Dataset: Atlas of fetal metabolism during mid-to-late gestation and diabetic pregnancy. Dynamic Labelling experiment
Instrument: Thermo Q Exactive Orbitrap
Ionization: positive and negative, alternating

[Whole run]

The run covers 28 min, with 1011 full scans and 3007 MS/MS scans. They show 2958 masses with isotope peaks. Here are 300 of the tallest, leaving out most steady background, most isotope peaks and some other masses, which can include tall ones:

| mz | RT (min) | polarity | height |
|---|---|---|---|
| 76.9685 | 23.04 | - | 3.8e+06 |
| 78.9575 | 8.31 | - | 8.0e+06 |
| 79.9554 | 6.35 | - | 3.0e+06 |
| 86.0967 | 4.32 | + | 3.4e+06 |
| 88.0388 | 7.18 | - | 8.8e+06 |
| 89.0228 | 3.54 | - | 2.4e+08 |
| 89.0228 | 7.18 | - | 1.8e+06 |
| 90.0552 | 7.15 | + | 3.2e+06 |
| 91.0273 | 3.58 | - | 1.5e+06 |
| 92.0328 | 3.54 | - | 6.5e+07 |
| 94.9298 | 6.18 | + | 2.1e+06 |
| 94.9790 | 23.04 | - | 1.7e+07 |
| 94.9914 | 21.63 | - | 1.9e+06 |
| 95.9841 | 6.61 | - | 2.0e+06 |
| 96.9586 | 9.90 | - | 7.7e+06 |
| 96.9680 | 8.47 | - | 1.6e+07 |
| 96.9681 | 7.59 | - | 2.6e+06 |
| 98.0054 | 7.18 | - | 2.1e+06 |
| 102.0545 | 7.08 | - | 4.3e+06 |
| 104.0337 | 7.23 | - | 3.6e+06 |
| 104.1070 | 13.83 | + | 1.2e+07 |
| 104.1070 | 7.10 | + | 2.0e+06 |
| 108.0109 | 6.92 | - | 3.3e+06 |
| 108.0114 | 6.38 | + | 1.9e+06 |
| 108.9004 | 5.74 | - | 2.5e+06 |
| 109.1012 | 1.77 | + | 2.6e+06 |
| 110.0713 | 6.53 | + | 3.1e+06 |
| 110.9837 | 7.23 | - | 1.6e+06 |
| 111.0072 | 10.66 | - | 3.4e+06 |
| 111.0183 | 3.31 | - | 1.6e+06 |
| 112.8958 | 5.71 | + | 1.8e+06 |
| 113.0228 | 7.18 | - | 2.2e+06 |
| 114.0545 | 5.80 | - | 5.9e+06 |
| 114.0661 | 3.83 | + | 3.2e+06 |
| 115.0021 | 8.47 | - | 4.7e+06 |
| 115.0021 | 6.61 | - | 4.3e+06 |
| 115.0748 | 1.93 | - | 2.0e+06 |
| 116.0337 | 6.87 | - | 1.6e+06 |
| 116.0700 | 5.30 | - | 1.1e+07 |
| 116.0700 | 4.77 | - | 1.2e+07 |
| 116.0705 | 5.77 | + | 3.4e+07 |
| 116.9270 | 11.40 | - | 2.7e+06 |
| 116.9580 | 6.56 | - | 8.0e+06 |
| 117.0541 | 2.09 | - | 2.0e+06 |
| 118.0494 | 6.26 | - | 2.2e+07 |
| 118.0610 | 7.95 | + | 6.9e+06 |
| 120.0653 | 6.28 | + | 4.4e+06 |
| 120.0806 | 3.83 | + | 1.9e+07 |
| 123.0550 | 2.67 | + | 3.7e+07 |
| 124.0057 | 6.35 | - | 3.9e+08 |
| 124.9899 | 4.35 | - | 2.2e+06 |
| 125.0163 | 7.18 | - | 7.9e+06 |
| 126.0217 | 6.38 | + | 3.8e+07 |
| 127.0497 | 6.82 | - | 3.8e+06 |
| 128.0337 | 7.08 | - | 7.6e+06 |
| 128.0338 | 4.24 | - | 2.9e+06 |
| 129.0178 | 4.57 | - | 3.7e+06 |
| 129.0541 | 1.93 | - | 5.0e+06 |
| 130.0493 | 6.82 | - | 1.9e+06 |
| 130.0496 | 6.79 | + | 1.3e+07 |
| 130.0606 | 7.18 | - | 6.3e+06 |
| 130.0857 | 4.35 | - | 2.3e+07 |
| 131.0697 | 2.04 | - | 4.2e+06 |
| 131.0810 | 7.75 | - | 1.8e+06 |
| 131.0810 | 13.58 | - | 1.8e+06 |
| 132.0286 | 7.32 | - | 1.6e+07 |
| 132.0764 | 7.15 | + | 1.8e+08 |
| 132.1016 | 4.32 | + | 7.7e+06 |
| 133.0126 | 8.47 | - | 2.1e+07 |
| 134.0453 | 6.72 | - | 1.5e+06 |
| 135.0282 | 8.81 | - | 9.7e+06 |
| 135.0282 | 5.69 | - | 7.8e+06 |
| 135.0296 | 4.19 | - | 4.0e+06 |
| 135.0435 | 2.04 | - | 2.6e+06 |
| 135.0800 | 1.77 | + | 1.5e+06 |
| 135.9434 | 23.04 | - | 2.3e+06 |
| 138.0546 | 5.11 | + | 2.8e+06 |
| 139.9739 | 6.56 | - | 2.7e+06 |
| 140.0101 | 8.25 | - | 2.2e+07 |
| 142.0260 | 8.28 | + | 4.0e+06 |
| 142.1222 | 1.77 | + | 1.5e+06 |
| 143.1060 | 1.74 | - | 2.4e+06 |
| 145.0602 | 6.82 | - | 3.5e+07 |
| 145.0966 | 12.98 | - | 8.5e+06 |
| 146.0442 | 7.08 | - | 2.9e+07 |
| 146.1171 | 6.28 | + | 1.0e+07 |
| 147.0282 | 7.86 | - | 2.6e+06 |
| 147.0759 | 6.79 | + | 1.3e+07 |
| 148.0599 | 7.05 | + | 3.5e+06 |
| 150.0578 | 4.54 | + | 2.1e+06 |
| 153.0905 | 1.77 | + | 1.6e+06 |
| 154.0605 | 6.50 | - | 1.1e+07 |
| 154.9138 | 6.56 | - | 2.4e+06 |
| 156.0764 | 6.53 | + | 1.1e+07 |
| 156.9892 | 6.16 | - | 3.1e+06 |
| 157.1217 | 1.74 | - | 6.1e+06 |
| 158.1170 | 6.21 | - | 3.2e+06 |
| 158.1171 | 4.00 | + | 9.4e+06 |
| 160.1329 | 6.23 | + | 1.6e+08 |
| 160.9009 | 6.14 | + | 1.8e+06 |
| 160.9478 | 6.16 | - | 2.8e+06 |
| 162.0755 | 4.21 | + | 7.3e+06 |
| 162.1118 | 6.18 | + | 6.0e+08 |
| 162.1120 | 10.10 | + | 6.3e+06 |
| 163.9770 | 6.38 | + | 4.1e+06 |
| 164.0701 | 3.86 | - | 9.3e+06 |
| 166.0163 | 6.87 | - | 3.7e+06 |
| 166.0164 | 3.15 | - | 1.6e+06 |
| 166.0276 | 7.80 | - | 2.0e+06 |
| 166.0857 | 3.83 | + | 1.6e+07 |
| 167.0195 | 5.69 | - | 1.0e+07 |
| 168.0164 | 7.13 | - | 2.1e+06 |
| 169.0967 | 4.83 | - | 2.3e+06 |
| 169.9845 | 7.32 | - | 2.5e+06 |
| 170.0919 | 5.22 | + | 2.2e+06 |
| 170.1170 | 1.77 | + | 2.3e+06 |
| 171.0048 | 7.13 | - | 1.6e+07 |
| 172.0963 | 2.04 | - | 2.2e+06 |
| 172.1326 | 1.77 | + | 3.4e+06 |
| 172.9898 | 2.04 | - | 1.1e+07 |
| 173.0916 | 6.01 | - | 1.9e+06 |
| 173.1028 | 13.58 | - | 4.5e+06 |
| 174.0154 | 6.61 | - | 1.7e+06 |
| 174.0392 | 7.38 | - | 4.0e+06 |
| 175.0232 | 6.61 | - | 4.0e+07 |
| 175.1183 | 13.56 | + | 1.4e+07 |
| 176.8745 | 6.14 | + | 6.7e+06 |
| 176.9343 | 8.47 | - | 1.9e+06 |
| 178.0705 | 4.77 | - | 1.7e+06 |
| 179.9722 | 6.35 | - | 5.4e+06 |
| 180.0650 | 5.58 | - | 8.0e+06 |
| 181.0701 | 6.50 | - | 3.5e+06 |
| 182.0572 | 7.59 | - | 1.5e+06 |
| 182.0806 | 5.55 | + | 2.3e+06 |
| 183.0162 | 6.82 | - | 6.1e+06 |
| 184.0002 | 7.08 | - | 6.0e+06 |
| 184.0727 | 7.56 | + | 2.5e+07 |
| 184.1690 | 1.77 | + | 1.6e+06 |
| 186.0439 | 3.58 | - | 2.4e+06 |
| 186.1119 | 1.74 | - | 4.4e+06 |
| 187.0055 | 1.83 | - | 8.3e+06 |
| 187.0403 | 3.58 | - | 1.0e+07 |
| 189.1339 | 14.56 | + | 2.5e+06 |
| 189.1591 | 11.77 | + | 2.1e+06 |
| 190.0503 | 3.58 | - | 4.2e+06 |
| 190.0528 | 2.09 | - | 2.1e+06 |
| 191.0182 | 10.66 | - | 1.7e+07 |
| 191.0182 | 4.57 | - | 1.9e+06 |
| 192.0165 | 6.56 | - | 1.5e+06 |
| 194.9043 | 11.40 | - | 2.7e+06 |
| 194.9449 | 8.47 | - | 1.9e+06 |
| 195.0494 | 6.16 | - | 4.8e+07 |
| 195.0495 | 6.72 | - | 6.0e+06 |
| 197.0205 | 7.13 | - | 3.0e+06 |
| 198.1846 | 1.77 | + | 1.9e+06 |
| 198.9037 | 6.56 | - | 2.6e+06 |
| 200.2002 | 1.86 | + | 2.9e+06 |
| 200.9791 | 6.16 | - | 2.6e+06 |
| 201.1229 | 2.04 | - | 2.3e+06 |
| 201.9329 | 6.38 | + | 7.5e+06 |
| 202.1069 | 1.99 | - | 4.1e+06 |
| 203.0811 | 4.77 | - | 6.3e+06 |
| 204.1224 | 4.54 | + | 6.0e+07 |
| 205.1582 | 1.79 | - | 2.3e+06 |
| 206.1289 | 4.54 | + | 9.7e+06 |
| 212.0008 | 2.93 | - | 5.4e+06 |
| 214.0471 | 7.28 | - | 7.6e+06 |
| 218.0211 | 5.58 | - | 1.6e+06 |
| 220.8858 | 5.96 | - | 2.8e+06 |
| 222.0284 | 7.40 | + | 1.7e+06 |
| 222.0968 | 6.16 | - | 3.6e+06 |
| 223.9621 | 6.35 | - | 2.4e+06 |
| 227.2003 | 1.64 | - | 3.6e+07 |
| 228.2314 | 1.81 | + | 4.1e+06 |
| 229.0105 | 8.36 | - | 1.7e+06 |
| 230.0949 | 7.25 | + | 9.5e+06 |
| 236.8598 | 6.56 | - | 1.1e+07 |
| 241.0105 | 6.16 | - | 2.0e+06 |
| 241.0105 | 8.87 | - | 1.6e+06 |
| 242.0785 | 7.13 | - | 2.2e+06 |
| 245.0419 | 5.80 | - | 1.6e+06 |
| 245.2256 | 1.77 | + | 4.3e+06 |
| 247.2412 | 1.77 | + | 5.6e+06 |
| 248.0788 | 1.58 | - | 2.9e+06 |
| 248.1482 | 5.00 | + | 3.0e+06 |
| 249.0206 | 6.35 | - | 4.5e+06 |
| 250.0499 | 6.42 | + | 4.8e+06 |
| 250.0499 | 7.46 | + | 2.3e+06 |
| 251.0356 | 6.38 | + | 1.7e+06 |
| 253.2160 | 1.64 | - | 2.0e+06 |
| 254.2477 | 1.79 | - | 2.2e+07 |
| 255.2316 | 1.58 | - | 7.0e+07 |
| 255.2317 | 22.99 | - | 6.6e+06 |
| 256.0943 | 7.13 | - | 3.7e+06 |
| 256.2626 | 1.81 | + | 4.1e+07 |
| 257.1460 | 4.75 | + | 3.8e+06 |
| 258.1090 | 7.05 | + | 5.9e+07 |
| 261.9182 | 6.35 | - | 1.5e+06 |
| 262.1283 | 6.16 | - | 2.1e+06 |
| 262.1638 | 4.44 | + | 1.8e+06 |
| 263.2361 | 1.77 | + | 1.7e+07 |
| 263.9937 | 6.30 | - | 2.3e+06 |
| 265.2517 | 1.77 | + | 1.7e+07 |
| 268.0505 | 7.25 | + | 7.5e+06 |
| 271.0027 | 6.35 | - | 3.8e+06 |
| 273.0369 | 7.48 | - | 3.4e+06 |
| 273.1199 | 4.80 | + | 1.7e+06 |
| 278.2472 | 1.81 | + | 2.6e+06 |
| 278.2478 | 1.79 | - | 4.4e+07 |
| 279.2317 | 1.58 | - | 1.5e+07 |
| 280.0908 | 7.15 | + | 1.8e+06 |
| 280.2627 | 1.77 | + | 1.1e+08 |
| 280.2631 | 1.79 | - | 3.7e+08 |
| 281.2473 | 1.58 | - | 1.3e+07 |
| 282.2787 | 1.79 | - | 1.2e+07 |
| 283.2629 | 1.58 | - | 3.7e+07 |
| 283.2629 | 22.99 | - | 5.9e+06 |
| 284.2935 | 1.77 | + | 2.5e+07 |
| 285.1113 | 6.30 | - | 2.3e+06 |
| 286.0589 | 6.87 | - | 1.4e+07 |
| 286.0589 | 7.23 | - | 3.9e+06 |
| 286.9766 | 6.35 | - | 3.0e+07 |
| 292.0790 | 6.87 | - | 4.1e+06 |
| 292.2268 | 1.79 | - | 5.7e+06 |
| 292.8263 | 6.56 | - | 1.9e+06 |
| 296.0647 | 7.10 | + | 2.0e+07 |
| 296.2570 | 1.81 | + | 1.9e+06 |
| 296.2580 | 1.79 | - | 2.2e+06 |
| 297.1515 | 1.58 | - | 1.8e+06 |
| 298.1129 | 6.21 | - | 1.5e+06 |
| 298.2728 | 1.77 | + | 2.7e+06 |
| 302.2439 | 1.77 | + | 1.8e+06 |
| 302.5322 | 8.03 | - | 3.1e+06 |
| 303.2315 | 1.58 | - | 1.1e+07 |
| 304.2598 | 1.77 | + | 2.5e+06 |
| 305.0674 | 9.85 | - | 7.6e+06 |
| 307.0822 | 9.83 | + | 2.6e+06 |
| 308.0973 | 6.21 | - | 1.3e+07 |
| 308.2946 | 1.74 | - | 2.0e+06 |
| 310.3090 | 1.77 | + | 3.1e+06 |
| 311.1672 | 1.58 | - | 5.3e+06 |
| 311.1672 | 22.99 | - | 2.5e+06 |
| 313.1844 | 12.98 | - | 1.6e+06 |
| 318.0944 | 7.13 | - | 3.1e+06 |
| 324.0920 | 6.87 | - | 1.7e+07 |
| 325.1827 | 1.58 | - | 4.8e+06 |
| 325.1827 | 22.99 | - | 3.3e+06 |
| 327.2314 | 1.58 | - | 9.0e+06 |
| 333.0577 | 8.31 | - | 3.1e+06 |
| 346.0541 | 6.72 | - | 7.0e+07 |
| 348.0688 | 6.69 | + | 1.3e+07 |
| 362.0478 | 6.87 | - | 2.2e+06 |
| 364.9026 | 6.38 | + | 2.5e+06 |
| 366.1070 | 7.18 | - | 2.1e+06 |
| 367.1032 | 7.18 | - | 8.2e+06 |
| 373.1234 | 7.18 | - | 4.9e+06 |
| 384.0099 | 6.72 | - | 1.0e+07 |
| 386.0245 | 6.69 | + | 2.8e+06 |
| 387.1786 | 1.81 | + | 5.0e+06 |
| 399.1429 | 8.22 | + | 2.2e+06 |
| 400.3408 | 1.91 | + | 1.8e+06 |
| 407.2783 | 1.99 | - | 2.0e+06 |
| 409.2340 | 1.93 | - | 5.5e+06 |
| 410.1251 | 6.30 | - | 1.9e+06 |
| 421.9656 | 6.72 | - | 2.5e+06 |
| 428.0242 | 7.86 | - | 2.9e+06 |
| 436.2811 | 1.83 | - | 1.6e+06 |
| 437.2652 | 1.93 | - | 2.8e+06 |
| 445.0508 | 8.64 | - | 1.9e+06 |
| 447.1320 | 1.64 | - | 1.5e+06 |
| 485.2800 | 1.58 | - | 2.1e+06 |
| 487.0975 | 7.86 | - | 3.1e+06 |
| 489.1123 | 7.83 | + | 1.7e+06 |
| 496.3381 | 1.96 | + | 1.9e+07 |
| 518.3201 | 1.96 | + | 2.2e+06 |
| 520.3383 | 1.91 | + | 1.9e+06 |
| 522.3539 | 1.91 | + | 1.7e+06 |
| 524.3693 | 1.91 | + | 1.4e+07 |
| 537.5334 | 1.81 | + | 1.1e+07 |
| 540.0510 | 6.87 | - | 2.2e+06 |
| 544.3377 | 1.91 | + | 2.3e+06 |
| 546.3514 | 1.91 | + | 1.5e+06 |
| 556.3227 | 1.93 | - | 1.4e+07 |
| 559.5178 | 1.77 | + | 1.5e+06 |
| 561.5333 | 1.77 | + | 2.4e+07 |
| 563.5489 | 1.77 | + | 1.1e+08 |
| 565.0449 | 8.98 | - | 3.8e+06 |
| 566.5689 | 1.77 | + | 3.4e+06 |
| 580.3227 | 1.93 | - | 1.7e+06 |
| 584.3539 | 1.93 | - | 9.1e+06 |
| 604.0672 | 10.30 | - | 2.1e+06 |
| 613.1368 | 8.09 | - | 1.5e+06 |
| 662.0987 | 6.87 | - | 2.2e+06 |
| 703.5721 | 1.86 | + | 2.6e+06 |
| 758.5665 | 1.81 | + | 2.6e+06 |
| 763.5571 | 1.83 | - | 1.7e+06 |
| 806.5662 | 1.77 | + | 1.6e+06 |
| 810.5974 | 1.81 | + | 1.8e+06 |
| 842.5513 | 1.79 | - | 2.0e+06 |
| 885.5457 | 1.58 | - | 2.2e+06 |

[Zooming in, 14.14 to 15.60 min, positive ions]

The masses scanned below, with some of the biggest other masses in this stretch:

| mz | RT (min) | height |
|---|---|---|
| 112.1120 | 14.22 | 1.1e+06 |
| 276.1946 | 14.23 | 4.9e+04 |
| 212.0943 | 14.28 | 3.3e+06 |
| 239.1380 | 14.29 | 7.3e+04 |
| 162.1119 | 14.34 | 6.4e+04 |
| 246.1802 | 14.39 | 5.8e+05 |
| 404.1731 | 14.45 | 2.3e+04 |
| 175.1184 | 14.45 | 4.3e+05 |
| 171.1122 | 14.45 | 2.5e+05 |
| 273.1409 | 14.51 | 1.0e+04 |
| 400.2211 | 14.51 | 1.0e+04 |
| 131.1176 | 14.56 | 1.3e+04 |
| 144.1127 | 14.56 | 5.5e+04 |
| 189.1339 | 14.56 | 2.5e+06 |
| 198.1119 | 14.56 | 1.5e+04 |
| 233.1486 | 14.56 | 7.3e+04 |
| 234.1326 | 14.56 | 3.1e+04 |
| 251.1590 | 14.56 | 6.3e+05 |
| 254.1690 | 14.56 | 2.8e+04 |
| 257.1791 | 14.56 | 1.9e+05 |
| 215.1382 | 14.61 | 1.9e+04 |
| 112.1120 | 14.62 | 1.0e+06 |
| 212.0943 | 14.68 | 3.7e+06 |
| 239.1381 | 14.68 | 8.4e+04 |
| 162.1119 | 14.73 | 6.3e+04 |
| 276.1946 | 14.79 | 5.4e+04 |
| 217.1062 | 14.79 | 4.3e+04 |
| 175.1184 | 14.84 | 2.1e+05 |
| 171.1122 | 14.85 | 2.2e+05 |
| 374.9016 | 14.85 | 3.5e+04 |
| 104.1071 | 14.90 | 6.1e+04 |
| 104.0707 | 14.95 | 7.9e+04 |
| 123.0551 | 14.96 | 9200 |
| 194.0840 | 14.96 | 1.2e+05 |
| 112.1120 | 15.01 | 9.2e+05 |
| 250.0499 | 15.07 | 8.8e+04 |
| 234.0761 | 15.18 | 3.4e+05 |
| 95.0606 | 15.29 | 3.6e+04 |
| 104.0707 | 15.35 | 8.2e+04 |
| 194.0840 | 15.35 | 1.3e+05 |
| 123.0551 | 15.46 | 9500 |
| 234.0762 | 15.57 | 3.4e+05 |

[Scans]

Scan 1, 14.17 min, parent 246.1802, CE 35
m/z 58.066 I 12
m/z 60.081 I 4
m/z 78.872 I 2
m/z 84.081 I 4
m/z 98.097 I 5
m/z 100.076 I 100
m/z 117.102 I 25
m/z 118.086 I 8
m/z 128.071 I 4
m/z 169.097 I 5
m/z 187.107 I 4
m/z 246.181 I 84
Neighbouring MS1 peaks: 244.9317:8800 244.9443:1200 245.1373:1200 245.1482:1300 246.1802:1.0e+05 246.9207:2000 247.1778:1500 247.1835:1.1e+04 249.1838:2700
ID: Ion C11H24N3O3+, likely [M]+ of C11H24N3O3; structure open. (p = 0.71).
Assigned peaks: m/z 58.066 C3H8N+ | m/z 98.097 C6H12N+ | m/z 100.076 C5H10NO+ | m/z 117.102 C5H13N2O+ | m/z 118.086 C5H12NO2+ | m/z 128.071 C6H10NO2+ | m/z 169.097 C8H13N2O2+ | m/z 246.181 C11H24N3O3+ (precursor)
Candidates for C11H24N3O3 [M]+, with the chance of each: C[N+](C)(C)CC(=O)NCCCCC(N)C(=O)O: 22% | C[N+](C)(C)CC(=O)NC(CCCCN)C(=O)O (in silico): 12% | none of these: 66%

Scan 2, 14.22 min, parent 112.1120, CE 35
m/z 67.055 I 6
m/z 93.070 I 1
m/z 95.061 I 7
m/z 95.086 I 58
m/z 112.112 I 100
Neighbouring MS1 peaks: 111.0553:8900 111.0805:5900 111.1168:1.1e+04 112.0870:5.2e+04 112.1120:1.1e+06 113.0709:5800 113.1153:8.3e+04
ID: Ion formula C7H14N+; adduct and structure open. (p = 1.00).
Assigned peaks: m/z 67.055 C5H7+ (C2H7N lost) | m/z 95.086 C7H11+ (NH3 lost) | m/z 112.112 C7H14N+ (precursor)

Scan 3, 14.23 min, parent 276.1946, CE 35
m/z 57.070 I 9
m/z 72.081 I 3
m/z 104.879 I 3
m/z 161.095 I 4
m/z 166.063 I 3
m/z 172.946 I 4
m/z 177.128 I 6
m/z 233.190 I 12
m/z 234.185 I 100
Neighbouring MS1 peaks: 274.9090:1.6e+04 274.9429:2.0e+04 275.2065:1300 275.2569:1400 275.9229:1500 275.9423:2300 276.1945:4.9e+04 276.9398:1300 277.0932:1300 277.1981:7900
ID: Ion formula C17H26NO2+; adduct and structure open. (p = 0.93).
Assigned peaks: m/z 57.070 C4H9+ | m/z 177.128 C12H17O+ (C5H9NO lost) | m/z 233.190 C16H25O+ (HNCO lost) | m/z 234.185 C15H24NO+ (C2H2O lost)

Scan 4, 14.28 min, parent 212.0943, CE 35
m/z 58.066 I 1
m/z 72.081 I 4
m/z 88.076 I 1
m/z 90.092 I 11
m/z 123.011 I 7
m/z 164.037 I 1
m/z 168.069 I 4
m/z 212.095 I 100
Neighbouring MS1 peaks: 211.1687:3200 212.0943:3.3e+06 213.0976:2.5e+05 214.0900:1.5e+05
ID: Ion formula C7H18NO4S+; adduct and structure open. (p = 1.00). Class: Organic sulfonic acids and derivatives.
Assigned peaks: m/z 58.066 C3H8N+ | m/z 72.081 C4H10N+ | m/z 88.076 C4H10NO+ | m/z 90.092 C4H12NO+ | m/z 123.011 C3H7O3S+ (C4H11NO lost) | m/z 164.037 C5H10NO3S+ | m/z 168.069 C5H14NO3S+ (C2H4O lost) | m/z 212.095 C7H18NO4S+ (precursor)

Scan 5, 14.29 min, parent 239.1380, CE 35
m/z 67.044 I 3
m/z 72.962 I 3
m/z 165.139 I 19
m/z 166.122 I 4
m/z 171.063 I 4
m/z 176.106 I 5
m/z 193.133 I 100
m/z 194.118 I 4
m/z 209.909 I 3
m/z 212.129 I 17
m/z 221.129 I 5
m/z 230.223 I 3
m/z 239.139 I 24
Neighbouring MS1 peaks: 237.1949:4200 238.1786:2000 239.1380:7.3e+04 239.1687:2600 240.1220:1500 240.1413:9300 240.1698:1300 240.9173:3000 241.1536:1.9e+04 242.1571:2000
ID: Ion formula C12H19N2O3+; adduct and structure open. (p = 0.98). Class: Carboxylic acids and derivatives.
Assigned peaks: m/z 165.139 C10H17N2+ (C2H2O3 lost) | m/z 166.122 C10H16NO+ (C2H3NO2 lost) | m/z 176.106 C11H14NO+ (CH5NO2 lost) | m/z 193.133 C11H17N2O+ (CH2O2 lost) | m/z 212.129 C11H18NO3+ (HCN lost) | m/z 221.129 C12H17N2O2+ (H2O lost) | m/z 239.139 C12H19N2O3+ (precursor)
Candidates for C12H18N2O3 [M+H]+, with the chance of each: O=C(O)C1C2CNCC(C2)C2CCCC(=O)N21: 4% | 2-amino-6-(2-formyl-5-methylpyrrol-1-yl)hexanoic acid, Cc1ccc(C=O)n1CCCCC(N)C(=O)O (in silico): 4% | O=C(O)C1CC2(CN1)CC1(CCCC1)NC2=O: 3% | none of these: 89%

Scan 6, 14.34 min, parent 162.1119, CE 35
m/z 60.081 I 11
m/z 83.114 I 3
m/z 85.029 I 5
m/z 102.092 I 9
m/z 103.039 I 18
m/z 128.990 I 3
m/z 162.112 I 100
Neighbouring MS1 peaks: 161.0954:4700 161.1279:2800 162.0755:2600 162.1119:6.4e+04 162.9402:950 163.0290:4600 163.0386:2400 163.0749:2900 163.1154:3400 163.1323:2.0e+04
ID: Ion formula C7H16NO3+; adduct and structure open. (p = 1.00).
Assigned peaks: m/z 60.081 C3H10N+ | m/z 85.029 C4H5O2+ | m/z 102.092 C5H12NO+ (C2H4O2 lost) | m/z 103.039 C4H7O3+ (C3H9N lost) | m/z 162.112 C7H16NO3+ (precursor)

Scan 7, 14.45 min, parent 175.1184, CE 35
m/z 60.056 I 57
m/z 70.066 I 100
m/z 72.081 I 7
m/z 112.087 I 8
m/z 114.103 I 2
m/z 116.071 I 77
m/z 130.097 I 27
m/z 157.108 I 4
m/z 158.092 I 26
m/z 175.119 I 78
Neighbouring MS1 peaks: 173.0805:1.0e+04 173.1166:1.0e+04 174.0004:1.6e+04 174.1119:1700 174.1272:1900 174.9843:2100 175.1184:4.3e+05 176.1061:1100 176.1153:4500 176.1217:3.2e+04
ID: Arginine, C6H14N4O2, [M+H]+, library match (level 2). SMILES N=C(N)NCCCC(N)C(=O)O Isomers are not excluded.
Assigned peaks: m/z 70.066 C4H8N+ | m/z 72.081 C4H10N+ | m/z 112.087 C5H10N3+ (CH5NO2 lost) | m/z 114.103 C5H12N3+ (CH3NO2 lost) | m/z 116.071 C5H10NO2+ (*CCCC(N)C(=O)O) | m/z 130.097 C5H12N3O+ (CH3NO lost) | m/z 157.108 C6H13N4O+ (H2O lost) | m/z 158.092 C6H12N3O2+ (NH3 lost) | m/z 175.119 C6H15N4O2+ (precursor)

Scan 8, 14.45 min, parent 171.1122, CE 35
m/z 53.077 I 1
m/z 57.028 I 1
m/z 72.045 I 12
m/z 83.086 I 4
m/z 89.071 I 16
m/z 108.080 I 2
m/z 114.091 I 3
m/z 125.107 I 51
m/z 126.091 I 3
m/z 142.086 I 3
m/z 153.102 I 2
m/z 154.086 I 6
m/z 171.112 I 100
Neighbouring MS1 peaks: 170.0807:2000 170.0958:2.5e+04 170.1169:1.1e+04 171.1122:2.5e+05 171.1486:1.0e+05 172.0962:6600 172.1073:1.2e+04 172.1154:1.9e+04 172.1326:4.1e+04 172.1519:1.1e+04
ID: Ion formula C8H15N2O2+; adduct and structure open. (p = 0.99).
Assigned peaks: m/z 72.045 C3H6NO+ (C5H9NO lost) | m/z 83.086 C6H11+ (C2H4N2O2 lost) | m/z 89.071 C3H9N2O+ (C5H6O lost) | m/z 114.091 C6H12NO+ (C2H3NO lost) | m/z 125.107 C7H13N2+ (CH2O2 lost) | m/z 126.091 C7H12NO+ (CH3NO lost) | m/z 142.086 C7H12NO2+ (CH3N lost) | m/z 154.086 C8H12NO2+ (NH3 lost) | m/z 171.112 C8H15N2O2+ (precursor)

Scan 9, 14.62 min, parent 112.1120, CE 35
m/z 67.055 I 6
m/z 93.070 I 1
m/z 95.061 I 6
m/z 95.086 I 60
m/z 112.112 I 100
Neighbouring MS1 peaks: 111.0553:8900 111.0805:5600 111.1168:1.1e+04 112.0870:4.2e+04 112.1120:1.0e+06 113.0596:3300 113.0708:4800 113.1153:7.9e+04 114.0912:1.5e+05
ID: Ion formula C7H14N+; adduct and structure open. (p = 1.00).
Assigned peaks: m/z 67.055 C5H7+ (C2H7N lost) | m/z 95.086 C7H11+ (NH3 lost) | m/z 112.112 C7H14N+ (precursor)

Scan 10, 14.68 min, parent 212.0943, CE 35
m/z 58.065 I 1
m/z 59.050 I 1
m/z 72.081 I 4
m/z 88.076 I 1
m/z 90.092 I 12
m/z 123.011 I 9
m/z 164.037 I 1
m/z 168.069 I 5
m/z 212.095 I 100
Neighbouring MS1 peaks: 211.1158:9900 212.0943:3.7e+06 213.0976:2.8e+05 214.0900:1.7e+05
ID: Ion formula C7H18NO4S+; adduct and structure open. (p = 1.00). Class: Organic sulfonic acids and derivatives.
Assigned peaks: m/z 58.065 C3H8N+ | m/z 59.050 C3H7O+ | m/z 72.081 C4H10N+ | m/z 88.076 C4H10NO+ | m/z 90.092 C4H12NO+ | m/z 123.011 C3H7O3S+ (C4H11NO lost) | m/z 164.037 C5H10NO3S+ | m/z 168.069 C5H14NO3S+ (C2H4O lost) | m/z 212.095 C7H18NO4S+ (precursor)

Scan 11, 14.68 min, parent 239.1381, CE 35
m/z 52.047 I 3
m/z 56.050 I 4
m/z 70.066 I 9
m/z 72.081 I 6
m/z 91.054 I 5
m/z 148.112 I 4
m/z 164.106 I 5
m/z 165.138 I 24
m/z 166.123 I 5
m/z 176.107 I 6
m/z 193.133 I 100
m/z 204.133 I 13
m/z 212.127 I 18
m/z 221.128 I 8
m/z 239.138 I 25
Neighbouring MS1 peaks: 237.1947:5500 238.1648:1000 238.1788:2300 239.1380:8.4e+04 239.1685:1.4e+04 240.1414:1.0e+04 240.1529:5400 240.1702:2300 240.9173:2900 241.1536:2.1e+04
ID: Ion formula C12H19N2O3+; adduct and structure open. (p = 0.98).
Assigned peaks: m/z 56.050 C3H6N+ | m/z 70.066 C4H8N+ | m/z 72.081 C4H10N+ | m/z 91.054 C7H7+ | m/z 164.106 C10H14NO+ (C2H5NO2 lost) | m/z 165.138 C10H17N2+ (C2H2O3 lost) | m/z 166.123 C10H16NO+ (C2H3NO2 lost) | m/z 176.107 C11H14NO+ (CH5NO2 lost) | m/z 193.133 C11H17N2O+ (CH2O2 lost) | m/z 212.127 C11H18NO3+ (HCN lost) | m/z 221.128 C12H17N2O2+ (H2O lost) | m/z 239.138 C12H19N2O3+ (precursor)
Candidates for C12H18N2O3 [M+H]+, with the chance of each: O=C(O)C1C2CNCC(C2)C2CCCC(=O)N21: 4% | 2-amino-6-(2-formyl-5-methylpyrrol-1-yl)hexanoic acid, Cc1ccc(C=O)n1CCCCC(N)C(=O)O (in silico): 4% | O=C(O)C1CC2(CN1)CC1(CCCC1)NC2=O: 3% | none of these: 89%

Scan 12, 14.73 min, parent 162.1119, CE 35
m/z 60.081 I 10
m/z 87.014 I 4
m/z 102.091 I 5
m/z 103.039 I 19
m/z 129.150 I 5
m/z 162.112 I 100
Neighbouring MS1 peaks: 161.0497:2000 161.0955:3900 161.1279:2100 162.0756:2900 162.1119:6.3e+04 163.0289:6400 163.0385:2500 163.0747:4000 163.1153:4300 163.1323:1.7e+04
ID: Ion formula C7H16NO3+; adduct and structure open. (p = 1.00).
Assigned peaks: m/z 60.081 C3H10N+ | m/z 102.091 C5H12NO+ (C2H4O2 lost) | m/z 103.039 C4H7O3+ (C3H9N lost) | m/z 162.112 C7H16NO3+ (precursor)

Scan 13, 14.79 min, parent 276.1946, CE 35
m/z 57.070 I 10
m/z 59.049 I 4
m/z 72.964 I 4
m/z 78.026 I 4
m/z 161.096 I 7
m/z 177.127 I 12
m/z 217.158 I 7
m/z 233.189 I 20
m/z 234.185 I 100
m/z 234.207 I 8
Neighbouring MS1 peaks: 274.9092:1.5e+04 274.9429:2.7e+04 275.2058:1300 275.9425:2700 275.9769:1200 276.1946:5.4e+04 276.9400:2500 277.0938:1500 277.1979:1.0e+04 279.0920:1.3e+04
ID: Ion formula C17H26NO2+; adduct and structure open. (p = 0.93).
Assigned peaks: m/z 57.070 C4H9+ | m/z 161.096 C11H13O+ | m/z 177.127 C12H17O+ (C5H9NO lost) | m/z 217.158 C15H21O+ (C2H5NO lost) | m/z 233.189 C16H25O+ (HNCO lost) | m/z 234.185 C15H24NO+ (C2H2O lost)
Candidates for C17H25NO2 [M+H]+, with the chance of each: CC(C)(C)c1cc(C2CC(=O)N2)cc(C(C)(C)C)c1O (in silico): 10% | 3-(3,5-ditert-butyl-2-hydroxyphenyl)prop-2-enamide, CC(C)(C)c1cc(C=CC(N)=O)c(O)c(C(C)(C)C)c1: 3% | none of these: 87%

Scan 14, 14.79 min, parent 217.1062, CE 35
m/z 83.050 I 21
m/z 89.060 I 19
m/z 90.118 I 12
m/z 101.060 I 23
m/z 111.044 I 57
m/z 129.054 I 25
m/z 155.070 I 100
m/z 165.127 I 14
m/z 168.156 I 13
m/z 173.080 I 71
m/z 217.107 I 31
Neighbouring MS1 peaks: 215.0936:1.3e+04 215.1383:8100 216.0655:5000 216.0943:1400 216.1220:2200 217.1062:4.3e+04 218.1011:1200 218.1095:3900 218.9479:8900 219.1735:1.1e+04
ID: Tentatively Lactone G (AA-DEG), O=C1CCCCC(=O)OCCOCCO1 or a related isomer (C10H16O5, [M+H]+). (p = 0.61).
Assigned peaks: m/z 83.050 C5H7O+ | m/z 89.060 C4H9O2+ | m/z 101.060 C5H9O2+ | m/z 111.044 C6H7O2+ | m/z 129.054 C6H9O3+ (C4H8O2 lost) | m/z 155.070 C8H11O3+ (C2H6O2 lost) | m/z 173.080 C8H13O4+ (C2H4O lost) | m/z 217.107 C10H17O5+ (precursor)
Candidates for C10H16O5 [M+H]+, with the chance of each: Lactone G (AA-DEG), O=C1CCCCC(=O)OCCOCCO1: 30% | none of these: 70%

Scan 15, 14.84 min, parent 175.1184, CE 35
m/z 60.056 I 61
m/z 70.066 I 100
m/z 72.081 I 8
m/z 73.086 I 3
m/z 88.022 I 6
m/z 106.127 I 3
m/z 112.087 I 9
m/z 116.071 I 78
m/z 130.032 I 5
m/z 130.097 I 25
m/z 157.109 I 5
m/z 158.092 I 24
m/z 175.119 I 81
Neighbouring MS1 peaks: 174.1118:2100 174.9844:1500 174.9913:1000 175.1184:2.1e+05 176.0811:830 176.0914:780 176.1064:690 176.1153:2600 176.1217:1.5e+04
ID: Arginine, C6H14N4O2, [M+H]+, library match (level 2). SMILES N=C(N)NCCCC(N)C(=O)O.
Assigned peaks: m/z 70.066 C4H8N+ | m/z 72.081 C4H10N+ | m/z 112.087 C5H10N3+ (CH5NO2 lost) | m/z 116.071 C5H10NO2+ (*CCCC(N)C(=O)O) | m/z 130.097 C5H12N3O+ (CH3NO lost) | m/z 157.109 C6H13N4O+ (H2O lost) | m/z 158.092 C6H12N3O2+ (NH3 lost) | m/z 175.119 C6H15N4O2+ (precursor)

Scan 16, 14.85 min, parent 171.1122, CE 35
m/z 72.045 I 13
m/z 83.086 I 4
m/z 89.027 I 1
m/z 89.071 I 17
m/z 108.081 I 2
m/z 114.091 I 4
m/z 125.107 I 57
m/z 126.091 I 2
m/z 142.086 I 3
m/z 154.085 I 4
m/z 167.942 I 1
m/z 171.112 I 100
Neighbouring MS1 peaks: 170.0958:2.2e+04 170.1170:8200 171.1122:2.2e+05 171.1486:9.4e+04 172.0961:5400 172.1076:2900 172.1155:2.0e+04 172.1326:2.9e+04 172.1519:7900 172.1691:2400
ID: Ion formula C8H15N2O2+; adduct and structure open. (p = 0.99).
Assigned peaks: m/z 72.045 C3H6NO+ (C5H9NO lost) | m/z 83.086 C6H11+ (C2H4N2O2 lost) | m/z 89.071 C3H9N2O+ (C5H6O lost) | m/z 114.091 C6H12NO+ (C2H3NO lost) | m/z 125.107 C7H13N2+ (CH2O2 lost) | m/z 142.086 C7H12NO2+ (CH3N lost) | m/z 154.085 C8H12NO2+ (NH3 lost) | m/z 171.112 C8H15N2O2+ (precursor)

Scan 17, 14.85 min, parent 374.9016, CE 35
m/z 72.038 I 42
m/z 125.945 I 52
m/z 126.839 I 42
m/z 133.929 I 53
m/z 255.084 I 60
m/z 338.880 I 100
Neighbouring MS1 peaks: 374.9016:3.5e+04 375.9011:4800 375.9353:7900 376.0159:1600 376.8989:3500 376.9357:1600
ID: Likely inorganic or metal-containing ion. (p = 0.65)

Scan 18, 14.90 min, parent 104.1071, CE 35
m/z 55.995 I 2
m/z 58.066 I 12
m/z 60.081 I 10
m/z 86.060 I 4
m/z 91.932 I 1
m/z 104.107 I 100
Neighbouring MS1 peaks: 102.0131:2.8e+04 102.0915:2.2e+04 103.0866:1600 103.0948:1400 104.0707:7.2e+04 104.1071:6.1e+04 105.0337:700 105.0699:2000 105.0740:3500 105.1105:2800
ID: Tentatively Choline, C[N+](C)(C)CCO or a related isomer (C5H14NO, [M]+). (p = 0.59) The spectrum may be mixed.
Assigned peaks: m/z 58.066 C3H8N+ (C2H6O lost) | m/z 60.081 C3H10N+ (C2H4O lost) | m/z 104.107 C5H14NO+ (precursor)
Candidates for C5H14NO [M]+, with the chance of each: Choline, C[N+](C)(C)CCO: 45% | none of these: 55%

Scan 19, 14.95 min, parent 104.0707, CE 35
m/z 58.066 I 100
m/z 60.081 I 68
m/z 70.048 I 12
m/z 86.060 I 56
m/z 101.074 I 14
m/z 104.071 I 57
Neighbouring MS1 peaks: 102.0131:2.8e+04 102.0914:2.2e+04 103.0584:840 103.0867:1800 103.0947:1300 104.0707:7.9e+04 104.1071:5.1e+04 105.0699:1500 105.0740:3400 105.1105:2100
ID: Ion formula C4H10NO2+; adduct and structure open. (p = 0.95).
Assigned peaks: m/z 58.066 C3H8N+ (CH2O2 lost) | m/z 60.081 C3H10N+ (CO2 lost) | m/z 86.060 C4H8NO+ (H2O lost) | m/z 104.071 C4H10NO2+ (precursor)
Candidates for C4H9NO2 [M+H]+, with the chance of each: 3-amino-1-hydroxybutan-2-one, CC(N)C(=O)CO: 6% | 1-hydroxy-1-(methylamino)propan-2-one, CNC(O)C(C)=O: 5% | azetidin-1-ylmethanediol, OC(O)N1CCC1: 4% | none of these: 85%

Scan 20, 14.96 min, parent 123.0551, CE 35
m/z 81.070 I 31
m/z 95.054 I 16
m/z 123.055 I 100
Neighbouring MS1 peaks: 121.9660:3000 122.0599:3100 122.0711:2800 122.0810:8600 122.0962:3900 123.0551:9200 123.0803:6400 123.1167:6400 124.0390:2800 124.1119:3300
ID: Ion formula C6H7N2O+; adduct and structure open. This scan alone may not settle the call. The spectrum may be mixed.

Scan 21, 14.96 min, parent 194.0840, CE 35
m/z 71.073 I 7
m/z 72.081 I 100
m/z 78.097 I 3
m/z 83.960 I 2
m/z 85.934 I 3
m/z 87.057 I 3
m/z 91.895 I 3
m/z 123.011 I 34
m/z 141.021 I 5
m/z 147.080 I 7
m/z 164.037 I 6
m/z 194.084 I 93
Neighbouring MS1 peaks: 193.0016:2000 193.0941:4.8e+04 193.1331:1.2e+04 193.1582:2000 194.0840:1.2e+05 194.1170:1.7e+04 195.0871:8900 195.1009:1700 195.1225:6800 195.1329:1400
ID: Tentative composition C7H16NO3S+. (p = 0.77).
Assigned peaks: m/z 72.081 C4H10N+ | m/z 123.011 C3H7O3S+ (C4H9N lost) | m/z 164.037 C5H10NO3S+ (C2H6 lost) | m/z 194.084 C7H16NO3S+ (precursor)

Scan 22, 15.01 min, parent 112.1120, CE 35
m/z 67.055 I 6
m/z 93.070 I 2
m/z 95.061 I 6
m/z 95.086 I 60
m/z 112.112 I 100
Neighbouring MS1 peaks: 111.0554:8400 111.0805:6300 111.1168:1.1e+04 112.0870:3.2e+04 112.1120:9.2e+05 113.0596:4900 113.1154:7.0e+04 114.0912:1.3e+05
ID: Ion formula C7H14N+; adduct and structure open. (p = 1.00).
Assigned peaks: m/z 67.055 C5H7+ (C2H7N lost) | m/z 95.086 C7H11+ (NH3 lost) | m/z 112.112 C7H14N+ (precursor)

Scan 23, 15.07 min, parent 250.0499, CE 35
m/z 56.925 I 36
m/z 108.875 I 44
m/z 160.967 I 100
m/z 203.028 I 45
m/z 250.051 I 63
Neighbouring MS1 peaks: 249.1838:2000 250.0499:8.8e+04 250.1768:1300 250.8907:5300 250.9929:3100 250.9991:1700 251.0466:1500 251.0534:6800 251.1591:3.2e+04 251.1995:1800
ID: Ion formula C7H17KNO4S+; adduct and structure open. This ion alone may not settle the call.

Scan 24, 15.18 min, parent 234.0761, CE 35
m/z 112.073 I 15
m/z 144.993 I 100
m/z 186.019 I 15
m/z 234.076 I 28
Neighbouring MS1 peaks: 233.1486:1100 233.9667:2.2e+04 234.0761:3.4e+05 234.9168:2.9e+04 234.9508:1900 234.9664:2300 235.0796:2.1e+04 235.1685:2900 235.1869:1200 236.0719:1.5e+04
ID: Tentatively C[N+](C)(CCO)CCCS(=O)(=O)[O-] (C7H17NO4S, [M+Na]+). (p = 0.53). Class: Organic sulfonic acids and derivatives.
Assigned peaks: m/z 112.073 C4H11NNaO+ | m/z 144.993 C3H6NaO3S+ (C4H11NO lost) | m/z 234.076 C7H17NNaO4S+ (precursor)
Candidates for C7H17NO4S [M+Na]+, with the chance of each: C[N+](C)(CCO)CCCS(=O)(=O)[O-]: 53% | none of these: 47%

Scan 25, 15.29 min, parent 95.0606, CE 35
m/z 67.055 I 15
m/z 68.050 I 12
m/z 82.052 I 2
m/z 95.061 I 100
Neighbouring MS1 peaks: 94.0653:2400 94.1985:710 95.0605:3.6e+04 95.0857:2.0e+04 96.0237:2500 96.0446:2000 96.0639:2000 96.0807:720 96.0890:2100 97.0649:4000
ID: Ion formula C5H7N2+; adduct and structure open. This scan alone may not settle the call.

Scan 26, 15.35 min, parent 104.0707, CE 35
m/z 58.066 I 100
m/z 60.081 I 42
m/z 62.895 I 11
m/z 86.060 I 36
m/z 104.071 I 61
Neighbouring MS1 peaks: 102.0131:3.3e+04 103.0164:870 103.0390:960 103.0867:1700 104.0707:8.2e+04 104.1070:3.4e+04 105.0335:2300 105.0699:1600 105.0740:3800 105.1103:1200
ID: Tentative composition C4H10NO2+. (p = 0.90).
Assigned peaks: m/z 58.066 C3H8N+ (CH2O2 lost) | m/z 60.081 C3H10N+ (CO2 lost) | m/z 86.060 C4H8NO+ (H2O lost) | m/z 104.071 C4H10NO2+ (precursor)

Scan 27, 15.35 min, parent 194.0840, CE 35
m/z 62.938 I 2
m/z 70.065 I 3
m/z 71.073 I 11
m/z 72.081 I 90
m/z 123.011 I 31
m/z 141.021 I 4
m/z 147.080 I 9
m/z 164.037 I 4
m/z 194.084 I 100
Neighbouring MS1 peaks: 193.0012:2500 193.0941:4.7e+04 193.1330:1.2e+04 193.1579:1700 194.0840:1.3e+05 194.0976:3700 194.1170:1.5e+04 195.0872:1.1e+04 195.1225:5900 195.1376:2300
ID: Tentative composition C7H16NO3S+. (p = 0.77).
Assigned peaks: m/z 72.081 C4H10N+ | m/z 123.011 C3H7O3S+ (C4H9N lost) | m/z 164.037 C5H10NO3S+ (C2H6 lost) | m/z 194.084 C7H16NO3S+ (precursor)

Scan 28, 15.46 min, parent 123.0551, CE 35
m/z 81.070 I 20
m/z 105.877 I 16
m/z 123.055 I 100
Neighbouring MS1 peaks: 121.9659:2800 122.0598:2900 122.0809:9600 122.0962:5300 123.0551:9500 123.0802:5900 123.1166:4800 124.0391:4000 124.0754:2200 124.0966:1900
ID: Ion formula C6H7N2O+; adduct and structure open. This scan alone may not settle the call. The spectrum may be mixed.

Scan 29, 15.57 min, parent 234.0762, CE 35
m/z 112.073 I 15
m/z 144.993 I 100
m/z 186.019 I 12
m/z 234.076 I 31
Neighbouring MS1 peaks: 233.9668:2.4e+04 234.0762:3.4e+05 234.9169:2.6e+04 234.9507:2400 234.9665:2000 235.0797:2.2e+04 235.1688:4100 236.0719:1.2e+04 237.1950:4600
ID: Tentatively C[N+](C)(CCO)CCCS(=O)(=O)[O-] (C7H17NO4S, [M+Na]+). (p = 0.53). Class: Organic sulfonic acids and derivatives.
Assigned peaks: m/z 112.073 C4H11NNaO+ | m/z 144.993 C3H6NaO3S+ (C4H11NO lost) | m/z 234.076 C7H17NNaO4S+ (precursor)
Candidates for C7H17NO4S [M+Na]+, with the chance of each: C[N+](C)(CCO)CCCS(=O)(=O)[O-]: 53% | none of these: 47%

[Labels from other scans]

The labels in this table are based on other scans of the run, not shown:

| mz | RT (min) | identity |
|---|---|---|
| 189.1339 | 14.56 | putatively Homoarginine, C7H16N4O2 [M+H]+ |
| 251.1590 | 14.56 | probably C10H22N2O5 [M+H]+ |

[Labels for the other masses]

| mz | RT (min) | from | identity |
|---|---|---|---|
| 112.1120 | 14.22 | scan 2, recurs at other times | C7H14N+ (perhaps background, or a peak's tail) |
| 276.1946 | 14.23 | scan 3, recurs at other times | C17H26NO2+ (perhaps background, or a peak's tail) |
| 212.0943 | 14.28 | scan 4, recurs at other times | C7H18NO4S+ (perhaps background, or a peak's tail) |
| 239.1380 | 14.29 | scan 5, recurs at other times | C12H19N2O3+ (perhaps background, or a peak's tail) |
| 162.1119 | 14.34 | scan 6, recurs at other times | C7H16NO3+ (perhaps background, or a peak's tail) |
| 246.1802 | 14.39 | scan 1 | probably C11H24N3O3 [M]+ |
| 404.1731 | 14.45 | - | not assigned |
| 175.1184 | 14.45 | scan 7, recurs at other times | putatively Arginine, C6H14N4O2 [M+H]+ (perhaps background, or a peak's tail) |
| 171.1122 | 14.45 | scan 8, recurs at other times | C8H15N2O2+ (perhaps background, or a peak's tail) |
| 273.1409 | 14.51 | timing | probably [M+Na]+ of the molecule that gives 251.1590 (C10H22N2O5) |
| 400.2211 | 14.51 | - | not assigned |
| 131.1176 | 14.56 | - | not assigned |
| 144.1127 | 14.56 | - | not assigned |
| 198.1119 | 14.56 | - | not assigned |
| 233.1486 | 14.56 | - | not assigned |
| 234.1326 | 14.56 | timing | probably [M+H-NH3]+ of the molecule that gives 251.1590 (C10H22N2O5) |
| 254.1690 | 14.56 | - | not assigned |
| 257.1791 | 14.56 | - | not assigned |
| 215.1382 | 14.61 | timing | probably [M+H-2H2O]+ of the molecule that gives 251.1590 (C10H22N2O5) |
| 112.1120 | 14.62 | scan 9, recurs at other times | C7H14N+ (perhaps background, or a peak's tail) |
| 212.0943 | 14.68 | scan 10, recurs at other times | C7H18NO4S+ (perhaps background, or a peak's tail) |
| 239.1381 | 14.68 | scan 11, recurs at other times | C12H19N2O3+ (perhaps background, or a peak's tail) |
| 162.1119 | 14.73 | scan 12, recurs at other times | C7H16NO3+ (perhaps background, or a peak's tail) |
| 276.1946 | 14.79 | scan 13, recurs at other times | C17H26NO2+ (perhaps background, or a peak's tail) |
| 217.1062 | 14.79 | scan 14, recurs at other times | tentatively Lactone G (AA-DEG) or an isomer, C10H16O5 [M+H]+, usually a lab contaminant (perhaps background, or a peak's tail) |
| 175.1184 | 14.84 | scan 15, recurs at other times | putatively Arginine, C6H14N4O2 [M+H]+ (perhaps background, or a peak's tail) |
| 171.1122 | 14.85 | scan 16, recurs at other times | C8H15N2O2+ (perhaps background, or a peak's tail) |
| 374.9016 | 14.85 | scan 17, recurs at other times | probably an inorganic or metal-containing ion (perhaps background, or a peak's tail) |
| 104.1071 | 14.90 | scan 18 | tentatively Choline or an isomer, C5H14NO [M]+ (the spectrum may be mixed) |
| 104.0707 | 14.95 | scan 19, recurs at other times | C4H10NO2+ (perhaps background, or a peak's tail) |
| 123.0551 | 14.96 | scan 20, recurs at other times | probably C6H7N2O+ (the spectrum may be mixed) (perhaps background, or a peak's tail) |
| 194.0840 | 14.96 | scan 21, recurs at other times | tentatively C7H16NO3S+ (perhaps background, or a peak's tail) |
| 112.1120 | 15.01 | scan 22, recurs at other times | C7H14N+ (perhaps background, or a peak's tail) |
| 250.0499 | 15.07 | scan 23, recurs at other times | probably C7H17KNO4S+ (perhaps background, or a peak's tail) |
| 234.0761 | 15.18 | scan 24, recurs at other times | tentatively C[N+](C)(CCO)CCCS(=O)(=O)[O-], C7H17NO4S [M+Na]+, usually a lab contaminant (perhaps background, or a peak's tail) |
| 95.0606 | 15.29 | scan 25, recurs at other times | probably C5H7N2+ (perhaps background, or a peak's tail) |
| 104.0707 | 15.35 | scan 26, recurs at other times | tentatively C4H10NO2+ (perhaps background, or a peak's tail) |
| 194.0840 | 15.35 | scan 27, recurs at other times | tentatively C7H16NO3S+ (perhaps background, or a peak's tail) |
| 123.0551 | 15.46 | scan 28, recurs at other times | probably C6H7N2O+ (the spectrum may be mixed) (perhaps background, or a peak's tail) |
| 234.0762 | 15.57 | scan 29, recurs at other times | tentatively C[N+](C)(CCO)CCCS(=O)(=O)[O-], C7H17NO4S [M+Na]+, usually a lab contaminant (perhaps background, or a peak's tail) |

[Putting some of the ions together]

- At 14.56 min, 4 masses probably come from one molecule, C10H22N2O5: 251.1590 [M+H]+, 273.1409 [M+Na]+, 215.1382 [M+H-2H2O]+ and 234.1326 [M+H-NH3]+.